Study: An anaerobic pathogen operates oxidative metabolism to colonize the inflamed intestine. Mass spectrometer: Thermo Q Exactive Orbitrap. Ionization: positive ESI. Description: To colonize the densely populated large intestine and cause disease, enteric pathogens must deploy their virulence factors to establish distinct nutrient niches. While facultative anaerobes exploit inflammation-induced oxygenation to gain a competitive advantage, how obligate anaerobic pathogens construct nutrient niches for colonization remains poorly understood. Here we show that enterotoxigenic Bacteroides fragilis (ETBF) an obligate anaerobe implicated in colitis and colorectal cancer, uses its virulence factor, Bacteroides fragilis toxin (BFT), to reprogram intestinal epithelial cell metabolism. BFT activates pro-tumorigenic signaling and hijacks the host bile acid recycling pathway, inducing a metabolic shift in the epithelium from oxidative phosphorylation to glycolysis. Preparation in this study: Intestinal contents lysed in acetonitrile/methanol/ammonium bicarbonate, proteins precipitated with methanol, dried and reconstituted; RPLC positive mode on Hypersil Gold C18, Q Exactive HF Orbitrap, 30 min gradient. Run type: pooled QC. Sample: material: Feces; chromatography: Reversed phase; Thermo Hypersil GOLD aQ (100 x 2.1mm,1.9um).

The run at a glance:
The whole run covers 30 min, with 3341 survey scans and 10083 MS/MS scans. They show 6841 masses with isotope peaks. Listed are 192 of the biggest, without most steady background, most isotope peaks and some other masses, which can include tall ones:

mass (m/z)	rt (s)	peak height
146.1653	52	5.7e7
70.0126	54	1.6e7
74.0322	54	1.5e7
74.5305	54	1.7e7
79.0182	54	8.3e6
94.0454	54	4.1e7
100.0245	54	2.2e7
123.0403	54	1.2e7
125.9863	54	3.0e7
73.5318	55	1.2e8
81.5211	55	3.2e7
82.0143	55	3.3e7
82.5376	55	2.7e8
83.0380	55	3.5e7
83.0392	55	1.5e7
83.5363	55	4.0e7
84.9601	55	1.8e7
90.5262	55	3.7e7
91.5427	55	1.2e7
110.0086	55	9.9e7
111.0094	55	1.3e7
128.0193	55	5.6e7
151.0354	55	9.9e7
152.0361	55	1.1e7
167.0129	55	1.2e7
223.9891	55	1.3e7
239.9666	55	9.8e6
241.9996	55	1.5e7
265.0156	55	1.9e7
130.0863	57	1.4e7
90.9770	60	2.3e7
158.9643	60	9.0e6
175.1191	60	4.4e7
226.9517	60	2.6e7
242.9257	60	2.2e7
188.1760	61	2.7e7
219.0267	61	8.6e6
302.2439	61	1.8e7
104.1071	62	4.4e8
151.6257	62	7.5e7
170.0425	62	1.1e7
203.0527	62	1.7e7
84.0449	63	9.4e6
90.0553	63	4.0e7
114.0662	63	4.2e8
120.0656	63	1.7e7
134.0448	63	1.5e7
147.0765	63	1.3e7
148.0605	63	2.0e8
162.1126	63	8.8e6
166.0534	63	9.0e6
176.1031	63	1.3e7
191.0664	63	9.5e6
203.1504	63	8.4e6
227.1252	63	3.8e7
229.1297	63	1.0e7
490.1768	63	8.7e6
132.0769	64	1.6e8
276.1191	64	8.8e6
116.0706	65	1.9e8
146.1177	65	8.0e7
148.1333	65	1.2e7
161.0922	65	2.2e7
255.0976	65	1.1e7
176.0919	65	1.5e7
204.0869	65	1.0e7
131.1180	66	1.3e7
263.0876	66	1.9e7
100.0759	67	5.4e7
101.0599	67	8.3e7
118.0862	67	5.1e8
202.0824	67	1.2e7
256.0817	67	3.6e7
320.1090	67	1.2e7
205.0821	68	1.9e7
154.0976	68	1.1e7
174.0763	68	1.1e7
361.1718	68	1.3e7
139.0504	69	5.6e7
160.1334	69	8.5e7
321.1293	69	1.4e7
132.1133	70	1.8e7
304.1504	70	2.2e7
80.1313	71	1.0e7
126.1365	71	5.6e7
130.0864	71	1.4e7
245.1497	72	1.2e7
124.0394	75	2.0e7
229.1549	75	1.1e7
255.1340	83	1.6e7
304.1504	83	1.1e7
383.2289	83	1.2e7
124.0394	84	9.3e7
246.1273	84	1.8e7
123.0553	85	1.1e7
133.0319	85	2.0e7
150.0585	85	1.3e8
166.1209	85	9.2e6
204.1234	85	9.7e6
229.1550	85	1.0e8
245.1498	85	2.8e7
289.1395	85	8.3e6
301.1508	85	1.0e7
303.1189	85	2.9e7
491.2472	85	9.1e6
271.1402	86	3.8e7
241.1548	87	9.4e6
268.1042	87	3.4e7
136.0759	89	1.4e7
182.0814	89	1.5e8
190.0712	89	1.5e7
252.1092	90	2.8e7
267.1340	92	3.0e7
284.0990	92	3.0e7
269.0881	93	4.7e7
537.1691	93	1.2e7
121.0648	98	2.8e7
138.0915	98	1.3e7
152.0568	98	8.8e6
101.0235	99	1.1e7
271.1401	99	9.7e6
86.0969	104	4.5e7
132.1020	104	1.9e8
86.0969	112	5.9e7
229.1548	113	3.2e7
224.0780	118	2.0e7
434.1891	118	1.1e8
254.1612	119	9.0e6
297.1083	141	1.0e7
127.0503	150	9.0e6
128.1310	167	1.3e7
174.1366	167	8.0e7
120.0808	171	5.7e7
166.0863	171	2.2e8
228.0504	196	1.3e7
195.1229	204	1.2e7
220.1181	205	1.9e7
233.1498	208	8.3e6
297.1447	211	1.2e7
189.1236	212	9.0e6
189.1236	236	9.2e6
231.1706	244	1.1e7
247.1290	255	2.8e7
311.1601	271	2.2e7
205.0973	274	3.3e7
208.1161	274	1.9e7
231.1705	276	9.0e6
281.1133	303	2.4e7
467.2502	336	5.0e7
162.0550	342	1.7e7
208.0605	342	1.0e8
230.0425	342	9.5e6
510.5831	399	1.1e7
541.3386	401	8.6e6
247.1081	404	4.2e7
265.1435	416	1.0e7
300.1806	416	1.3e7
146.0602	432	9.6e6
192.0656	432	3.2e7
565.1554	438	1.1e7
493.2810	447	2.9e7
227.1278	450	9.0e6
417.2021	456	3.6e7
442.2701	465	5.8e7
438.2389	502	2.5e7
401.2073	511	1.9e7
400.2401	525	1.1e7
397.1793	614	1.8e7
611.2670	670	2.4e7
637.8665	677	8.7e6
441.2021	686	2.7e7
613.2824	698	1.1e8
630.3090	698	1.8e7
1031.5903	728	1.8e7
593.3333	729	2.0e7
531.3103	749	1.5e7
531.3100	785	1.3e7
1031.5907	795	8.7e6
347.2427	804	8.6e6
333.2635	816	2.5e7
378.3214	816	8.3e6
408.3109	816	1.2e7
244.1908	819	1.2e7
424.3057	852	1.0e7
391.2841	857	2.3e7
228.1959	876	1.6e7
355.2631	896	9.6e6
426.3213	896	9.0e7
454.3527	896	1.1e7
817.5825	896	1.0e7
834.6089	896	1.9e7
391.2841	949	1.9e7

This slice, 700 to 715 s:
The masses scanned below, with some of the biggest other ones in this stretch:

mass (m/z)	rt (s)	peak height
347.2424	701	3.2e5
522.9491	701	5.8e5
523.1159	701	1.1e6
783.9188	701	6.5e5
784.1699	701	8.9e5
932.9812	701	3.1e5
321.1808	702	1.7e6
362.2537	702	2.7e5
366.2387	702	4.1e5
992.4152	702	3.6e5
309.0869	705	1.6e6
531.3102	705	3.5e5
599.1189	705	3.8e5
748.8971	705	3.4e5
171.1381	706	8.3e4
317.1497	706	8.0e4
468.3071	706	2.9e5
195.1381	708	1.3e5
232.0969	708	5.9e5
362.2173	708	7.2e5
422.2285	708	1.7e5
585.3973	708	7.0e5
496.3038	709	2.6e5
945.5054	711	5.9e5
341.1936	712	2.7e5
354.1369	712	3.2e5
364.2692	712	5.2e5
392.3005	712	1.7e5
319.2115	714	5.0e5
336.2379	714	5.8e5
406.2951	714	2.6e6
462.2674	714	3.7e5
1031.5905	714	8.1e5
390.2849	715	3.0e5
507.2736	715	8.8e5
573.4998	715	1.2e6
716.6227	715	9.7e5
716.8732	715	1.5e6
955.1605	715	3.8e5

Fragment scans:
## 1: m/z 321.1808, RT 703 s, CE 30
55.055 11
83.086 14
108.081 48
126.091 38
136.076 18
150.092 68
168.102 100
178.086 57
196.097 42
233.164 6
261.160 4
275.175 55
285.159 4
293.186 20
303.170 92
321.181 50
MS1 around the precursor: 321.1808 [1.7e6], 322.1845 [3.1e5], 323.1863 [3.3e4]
The ion is C17H25N2O4+. (p = 1.00).
Fragment ions:
  m/z 55.055 C4H7+
  m/z 83.086 C6H11+
  m/z 108.081 C7H10N+
  m/z 126.091 C7H12NO+ (C10H13NO3 lost)
  m/z 136.076 C8H10NO+ (C9H15NO3 lost)
  m/z 150.092 C9H12NO+ (C8H13NO3 lost)
  m/z 168.102 C9H14NO2+ (C8H11NO2 lost)
  m/z 178.086 C10H12NO2+ (C7H13NO2 lost)
  m/z 196.097 C10H14NO3+ (C7H11NO lost)
  m/z 233.164 C14H21N2O+ (C3H4O3 lost)
  m/z 261.160 C15H21N2O2+ (C2H4O2 lost)
  m/z 275.175 C16H23N2O2+ (CH2O2 lost)
  m/z 285.159 C17H21N2O2+ (2 H2O lost)
  m/z 293.186 C16H25N2O3+ (CO lost)
  m/z 303.170 C17H23N2O3+ (H2O lost)
  m/z 321.181 C17H25N2O4+ precursor

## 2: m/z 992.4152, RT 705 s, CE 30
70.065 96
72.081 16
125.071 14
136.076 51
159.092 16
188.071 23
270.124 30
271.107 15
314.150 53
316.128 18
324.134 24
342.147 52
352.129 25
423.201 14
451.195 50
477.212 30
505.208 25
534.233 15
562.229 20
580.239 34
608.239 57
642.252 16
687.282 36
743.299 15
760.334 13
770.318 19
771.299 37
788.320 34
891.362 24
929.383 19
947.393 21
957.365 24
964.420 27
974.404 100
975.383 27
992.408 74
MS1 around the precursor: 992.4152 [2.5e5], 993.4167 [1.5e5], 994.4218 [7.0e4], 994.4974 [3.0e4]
Tentative: Legumenin (C50H57N9O13, [M+H]+), C1CC2C(=O)NC(Cc3ccc(O)cc3)C(=O)NC3C(=O)NC(C(C)C)C(=O)NC(Cc4ccc(cc4)OC4CC(NC4=O)C(=O)N2C1)C(=O)NC(C(C)O)C(=O)NC(C(=O)O)Cc1cn3c2ccccc12, or a close isomer.
Fragment ions:
  m/z 70.065 C4H8N+
  m/z 136.076 C8H10NO+
  m/z 159.092 C10H11N2+
  m/z 188.071 C11H10NO2+
  m/z 270.124 C15H16N3O2+
  m/z 314.150 C17H20N3O3+
  m/z 316.128 C14H16N6O3+•
  m/z 342.147 C19H16N7+
  m/z 352.129 C19H18N3O4+
  m/z 451.195 C19H27N6O7+
  m/z 642.252 C29H36N7O10+
  m/z 771.299 C39H43N6O11+
  m/z 929.383 C49H53N8O11+ (CH5NO2 lost)
  m/z 947.393 C49H55N8O12+ (CH3NO lost)
  m/z 964.420 C49H58N9O12+ (CO lost)
  m/z 974.404 C50H56N9O12+ (H2O lost)
  m/z 992.408 C50H58N9O13+ precursor

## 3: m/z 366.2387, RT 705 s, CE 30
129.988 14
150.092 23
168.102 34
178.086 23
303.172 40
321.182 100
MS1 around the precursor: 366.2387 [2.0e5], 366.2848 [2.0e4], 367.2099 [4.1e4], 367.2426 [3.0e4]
Ion formula probably C19H32N3O4+. Another ion of the same compound would help confirm this. (p = 0.79).
Fragment ions:
  m/z 150.092 C9H12NO+
  m/z 168.102 C9H14NO2+ (C10H18N2O2 lost)
  m/z 178.086 C10H12NO2+ (C9H20N2O2 lost)
  m/z 303.172 C17H23N2O3+
  m/z 321.182 C17H25N2O4+ (C2H7N lost)

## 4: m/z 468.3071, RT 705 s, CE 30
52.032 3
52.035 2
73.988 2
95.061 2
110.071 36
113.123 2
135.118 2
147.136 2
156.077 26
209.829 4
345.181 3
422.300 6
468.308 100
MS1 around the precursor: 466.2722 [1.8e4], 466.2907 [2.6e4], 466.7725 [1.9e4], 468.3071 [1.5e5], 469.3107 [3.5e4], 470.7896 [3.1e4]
C24H42N3O6+; most likely C24H41N3O6 as [M+H]+. No structure assigned. (p = 0.93). Class: Carboxylic acids and derivatives.
Fragment ions:
  m/z 73.988 CNO3+
  m/z 95.061 C5H7N2+
  m/z 110.071 C5H8N3+
  m/z 135.118 C10H15+
  m/z 156.077 C6H10N3O2+
  m/z 422.300 C23H40N3O4+ (CH2O2 lost)
  m/z 468.308 C24H42N3O6+ precursor

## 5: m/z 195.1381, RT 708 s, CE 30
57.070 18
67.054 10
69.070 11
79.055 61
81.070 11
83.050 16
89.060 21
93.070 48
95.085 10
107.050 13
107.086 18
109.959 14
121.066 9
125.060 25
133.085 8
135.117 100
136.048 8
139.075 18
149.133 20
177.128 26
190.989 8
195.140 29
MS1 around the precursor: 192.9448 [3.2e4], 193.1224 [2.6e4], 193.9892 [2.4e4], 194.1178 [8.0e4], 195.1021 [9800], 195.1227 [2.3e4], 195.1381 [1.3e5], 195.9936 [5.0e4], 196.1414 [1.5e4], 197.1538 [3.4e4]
The ion is C12H19O2+. (p = 1.00).
Fragment ions:
  m/z 57.070 C4H9+ (C8H10O2 lost)
  m/z 67.054 C5H7+ (C7H12O2 lost)
  m/z 69.070 C5H9+ (C7H10O2 lost)
  m/z 79.055 C6H7+ (C6H12O2 lost)
  m/z 81.070 C6H9+ (C6H10O2 lost)
  m/z 83.050 C5H7O+ (C7H12O lost)
  m/z 93.070 C7H9+ (C5H10O2 lost)
  m/z 95.085 C7H11+ (C5H8O2 lost)
  m/z 107.050 C7H7O+ (C5H12O lost)
  m/z 107.086 C8H11+ (C4H8O2 lost)
  m/z 121.066 C8H9O+ (C4H10O lost)
  m/z 125.060 C7H9O2+ (C5H10 lost)
  m/z 135.117 C10H15+ (C2H4O2 lost)
  m/z 139.075 C8H11O2+ (C4H8 lost)
  m/z 149.133 C11H17+ (CH2O2 lost)
  m/z 177.128 C12H17O+ (H2O lost)
  m/z 195.140 C12H19O2+ precursor

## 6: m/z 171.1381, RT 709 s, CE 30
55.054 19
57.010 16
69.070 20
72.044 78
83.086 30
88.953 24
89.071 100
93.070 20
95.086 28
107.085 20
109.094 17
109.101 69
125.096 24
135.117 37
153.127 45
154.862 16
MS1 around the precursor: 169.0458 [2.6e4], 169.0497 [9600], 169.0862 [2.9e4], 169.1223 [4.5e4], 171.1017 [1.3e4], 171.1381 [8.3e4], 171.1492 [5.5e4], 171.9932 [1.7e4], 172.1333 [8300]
C10H19O2+; most likely C10H18O2 as [M+H]+. No structure assigned. (p = 0.94).
Possible structures for C10H18O2 [M+H]+ (probability):
  3-hexenyl butyrate, CCC=CCCOC(=O)CCC, p=23%
  delta-Decalactone, CCCCCC1CCCC(=O)O1, p=10%
  Citronellic acid, CC(C)=CCCC(C)CC(=O)O, p=6%
  3Z-Hexenyl isobutyrate, CCC=CCCOC(=O)C(C)C, p=4%
  other, p=57%
Fragment ions:
  m/z 55.054 C4H7+ (C6H12O2 lost)
  m/z 69.070 C5H9+ (C5H10O2 lost)
  m/z 83.086 C6H11+ (C4H8O2 lost)
  m/z 93.070 C7H9+
  m/z 95.086 C7H11+ (C3H8O2 lost)
  m/z 107.085 C8H11+
  m/z 109.101 C8H13+ (C2H6O2 lost)
  m/z 125.096 C8H13O+ (C2H6O lost)
  m/z 135.117 C10H15+ (2 H2O lost)
  m/z 153.127 C10H17O+ (H2O lost)

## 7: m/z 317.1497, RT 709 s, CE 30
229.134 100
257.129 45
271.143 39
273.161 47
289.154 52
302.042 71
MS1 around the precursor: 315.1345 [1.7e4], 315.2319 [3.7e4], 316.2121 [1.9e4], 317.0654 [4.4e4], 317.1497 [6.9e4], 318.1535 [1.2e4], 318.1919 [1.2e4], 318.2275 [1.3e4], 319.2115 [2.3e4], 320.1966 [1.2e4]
Ion formula probably C17H21N2O4+. This spectrum alone may not be enough to confirm it. (p = 0.82).
Fragment ions:
  m/z 229.134 C14H17N2O+ (C3H4O3 lost)
  m/z 257.129 C15H17N2O2+ (C2H4O2 lost)
  m/z 273.161 C16H21N2O2+ (CO2 lost)

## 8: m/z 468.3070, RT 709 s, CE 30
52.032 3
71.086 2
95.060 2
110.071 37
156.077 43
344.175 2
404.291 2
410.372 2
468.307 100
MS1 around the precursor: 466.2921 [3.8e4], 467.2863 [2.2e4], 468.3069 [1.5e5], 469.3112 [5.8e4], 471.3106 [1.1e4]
C24H42N3O6+; most likely C24H41N3O6 as [M+H]+. No structure assigned. (p = 0.95).
Fragment ions:
  m/z 71.086 C5H11+
  m/z 95.060 C5H7N2+
  m/z 110.071 C5H8N3+
  m/z 156.077 C6H10N3O2+
  m/z 404.291 C23H38N3O3+ (CH2O2 + H2O lost)
  m/z 468.307 C24H42N3O6+ precursor

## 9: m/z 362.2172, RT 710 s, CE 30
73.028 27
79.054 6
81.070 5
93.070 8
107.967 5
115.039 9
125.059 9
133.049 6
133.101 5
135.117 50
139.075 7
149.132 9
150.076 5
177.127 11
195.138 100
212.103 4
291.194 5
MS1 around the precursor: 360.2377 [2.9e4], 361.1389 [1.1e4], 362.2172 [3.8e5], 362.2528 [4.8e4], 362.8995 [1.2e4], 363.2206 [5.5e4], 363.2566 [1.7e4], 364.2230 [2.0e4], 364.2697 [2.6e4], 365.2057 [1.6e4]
C17H32NO7+; most likely C17H28O7 as [M+NH4]+. No structure assigned. (p = 0.96).
Possible structures for C17H28O7 [M+NH4]+ (probability):
  CCC=CCC1C(CC(=O)O)CCC1OC1OCC(O)C(O)C1O (in silico), p=12%
  other, p=88%
Fragment ions:
  m/z 73.028 C3H5O2+
  m/z 79.054 C6H7+
  m/z 81.070 C6H9+
  m/z 93.070 C7H9+
  m/z 115.039 C5H7O3+
  m/z 125.059 C7H9O2+
  m/z 133.049 C5H9O4+
  m/z 133.101 C10H13+
  m/z 135.117 C10H15+
  m/z 139.075 C8H11O2+
  m/z 149.132 C11H17+
  m/z 150.076 C5H12NO4+
  m/z 177.127 C12H17O+
  m/z 195.138 C12H19O2+ (C5H13NO5 lost)

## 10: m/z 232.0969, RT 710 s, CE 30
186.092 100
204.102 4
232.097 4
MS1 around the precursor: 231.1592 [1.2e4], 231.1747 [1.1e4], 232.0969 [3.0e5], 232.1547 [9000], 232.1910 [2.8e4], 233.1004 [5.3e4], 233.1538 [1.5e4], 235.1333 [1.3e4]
The ion is C13H14NO3+. (p = 0.99).
Possible structures for C13H13NO3 [M+H]+ (probability):
  2-(furan-2-ylamino)-3-phenylpropanoic acid, O=C(O)C(Cc1ccccc1)Nc1ccco1, p=8%
  O=C(O)C(Cc1ccccc1)N1CC=CC1=O (in silico), p=4%
  other, p=88%
Fragment ions:
  m/z 186.092 C12H12NO+ (CH2O2 lost)
  m/z 204.102 C12H14NO2+ (CO lost)
  m/z 232.097 C13H14NO3+ precursor

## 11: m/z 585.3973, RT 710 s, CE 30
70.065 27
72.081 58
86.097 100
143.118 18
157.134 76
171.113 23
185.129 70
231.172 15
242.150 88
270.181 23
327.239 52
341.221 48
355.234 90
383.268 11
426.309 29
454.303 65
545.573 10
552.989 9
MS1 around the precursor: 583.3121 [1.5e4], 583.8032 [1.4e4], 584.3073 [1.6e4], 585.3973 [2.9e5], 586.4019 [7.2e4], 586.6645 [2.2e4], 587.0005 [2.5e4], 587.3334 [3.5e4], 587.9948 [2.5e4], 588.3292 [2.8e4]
C28H53N6O7+; most likely C28H52N6O7 as [M+H]+. No structure assigned. (p = 0.99).
Fragment ions:
  m/z 70.065 C4H8N+
  m/z 72.081 C4H10N+
  m/z 86.097 C5H12N+
  m/z 143.118 C7H15N2O+
  m/z 157.134 C8H17N2O+
  m/z 171.113 C8H15N2O2+
  m/z 185.129 C9H17N2O2+
  m/z 242.150 C11H20N3O3+
  m/z 270.181 C13H24N3O3+
  m/z 327.239 C16H31N4O3+
  m/z 341.221 C18H31NO5+•
  m/z 355.234 C17H31N4O4+
  m/z 383.268 C21H37NO5+•
  m/z 454.303 C22H40N5O5+ (C6H13NO2 lost)

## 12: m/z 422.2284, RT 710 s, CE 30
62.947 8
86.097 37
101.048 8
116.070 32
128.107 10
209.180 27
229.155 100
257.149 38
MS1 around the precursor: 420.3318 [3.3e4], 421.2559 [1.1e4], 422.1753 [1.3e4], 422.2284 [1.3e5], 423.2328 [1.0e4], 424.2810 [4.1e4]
C21H32N3O6+; most likely C21H31N3O6 as [M+H]+. No structure assigned. (p = 0.89). Class: Carboxylic acids and derivatives.
Fragment ions:
  m/z 86.097 C5H12N+
  m/z 116.070 C5H10NO2+
  m/z 128.107 C7H14NO+
  m/z 229.155 C11H21N2O3+ (C10H11NO3 lost)
  m/z 257.149 C12H21N2O4+ (C9H11NO2 lost)

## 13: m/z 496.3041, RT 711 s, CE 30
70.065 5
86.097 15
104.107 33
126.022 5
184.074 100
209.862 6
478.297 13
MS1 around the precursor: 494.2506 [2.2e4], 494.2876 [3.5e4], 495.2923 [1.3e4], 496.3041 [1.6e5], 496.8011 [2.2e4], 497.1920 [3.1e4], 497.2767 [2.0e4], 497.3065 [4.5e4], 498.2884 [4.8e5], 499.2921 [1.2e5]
Lipid PC 15:0 (C23H46NO8P, [M+H]+); chains and positions are not fixed. (p = 0.91).
Fragment ions:
  m/z 70.065 C4H8N+
  m/z 86.097 C5H12N+
  m/z 104.107 C5H14NO+
  m/z 184.074 C5H15NO4P+

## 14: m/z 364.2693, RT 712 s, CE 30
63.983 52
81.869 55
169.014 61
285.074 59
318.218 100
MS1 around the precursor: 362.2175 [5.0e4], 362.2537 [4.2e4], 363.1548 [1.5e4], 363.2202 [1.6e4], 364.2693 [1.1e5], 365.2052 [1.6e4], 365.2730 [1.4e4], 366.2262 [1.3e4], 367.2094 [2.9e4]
The ion is C18H38NO6+. Another ion of the same compound would help confirm this. Some main peaks are unassigned, so the spectrum may be mixed.

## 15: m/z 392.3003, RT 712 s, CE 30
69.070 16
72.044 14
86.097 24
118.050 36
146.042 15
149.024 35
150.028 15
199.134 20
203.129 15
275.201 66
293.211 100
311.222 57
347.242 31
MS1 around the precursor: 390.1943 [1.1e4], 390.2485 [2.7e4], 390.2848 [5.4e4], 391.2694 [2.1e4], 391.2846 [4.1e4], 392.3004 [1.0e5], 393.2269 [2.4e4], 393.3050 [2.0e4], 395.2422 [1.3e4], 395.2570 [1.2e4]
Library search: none. Formula candidates: C20H42NO6+ 0.86. Under C20H42NO6+: assigned ions: 311.222 C18H31O4+, 293.211 C18H29O3+, 275.201 C18H27O2+, 203.129 C10H19O4+, 199.134 C11H19O3+, 69.070 C5H9+. Losses from the precursor: C2H7N to 347.242.

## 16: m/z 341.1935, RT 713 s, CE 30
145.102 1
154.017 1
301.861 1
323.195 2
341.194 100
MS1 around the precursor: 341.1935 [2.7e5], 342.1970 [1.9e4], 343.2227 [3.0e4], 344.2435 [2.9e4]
The ion is C16H30NaO6+. Another ion of the same compound would help confirm this.

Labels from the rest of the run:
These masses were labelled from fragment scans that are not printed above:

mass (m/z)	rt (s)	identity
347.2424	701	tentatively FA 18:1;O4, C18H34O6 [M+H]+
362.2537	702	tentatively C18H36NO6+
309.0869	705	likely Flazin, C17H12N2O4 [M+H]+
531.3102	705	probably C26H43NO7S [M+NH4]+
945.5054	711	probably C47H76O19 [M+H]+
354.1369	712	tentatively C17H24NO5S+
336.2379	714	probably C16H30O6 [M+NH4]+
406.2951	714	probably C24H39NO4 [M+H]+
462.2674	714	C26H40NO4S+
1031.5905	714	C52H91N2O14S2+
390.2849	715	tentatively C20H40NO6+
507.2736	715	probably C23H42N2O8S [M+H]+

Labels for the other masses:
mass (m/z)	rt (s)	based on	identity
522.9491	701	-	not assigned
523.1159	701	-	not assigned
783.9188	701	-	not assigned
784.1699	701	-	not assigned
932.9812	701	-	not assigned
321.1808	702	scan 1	C17H25N2O4+
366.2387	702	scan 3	tentatively C19H32N3O4+
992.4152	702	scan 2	tentatively Legumenin or an isomer, C50H57N9O13 [M+H]+
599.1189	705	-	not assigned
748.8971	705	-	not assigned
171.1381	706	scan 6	probably C10H18O2 [M+H]+
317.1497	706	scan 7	tentatively C17H21N2O4+
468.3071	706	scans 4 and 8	probably C24H41N3O6 [M+H]+
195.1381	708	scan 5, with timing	C12H19O2+, probably an in-source fragment of the molecule that gives 362.2173 (C17H28O7)
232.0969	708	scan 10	C13H14NO3+
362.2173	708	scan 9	probably C17H28O7 [M+NH4]+
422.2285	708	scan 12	probably C21H31N3O6 [M+H]+
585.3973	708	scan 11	probably C28H52N6O7 [M+H]+
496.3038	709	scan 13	PC 15:0, C23H46NO8P [M+H]+
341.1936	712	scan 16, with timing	probably [M+Na]+ of the molecule that gives 336.2379 (C16H30O6)
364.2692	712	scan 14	probably C18H38NO6+ (the spectrum may be mixed)
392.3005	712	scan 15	not assigned
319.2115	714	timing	probably [M+H]+ of the molecule that gives 336.2379 (C16H30O6)
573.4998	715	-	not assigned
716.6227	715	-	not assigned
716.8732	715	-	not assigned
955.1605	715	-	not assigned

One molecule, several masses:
- At 708 s, 2 masses probably come from one molecule, C17H28O7: 362.2173 [M+NH4]+ and 195.1381 fragment.
- At 714 s, 3 masses probably come from one molecule, C16H30O6: 336.2379 [M+NH4]+, 319.2115 [M+H]+ and 341.1936 [M+Na]+.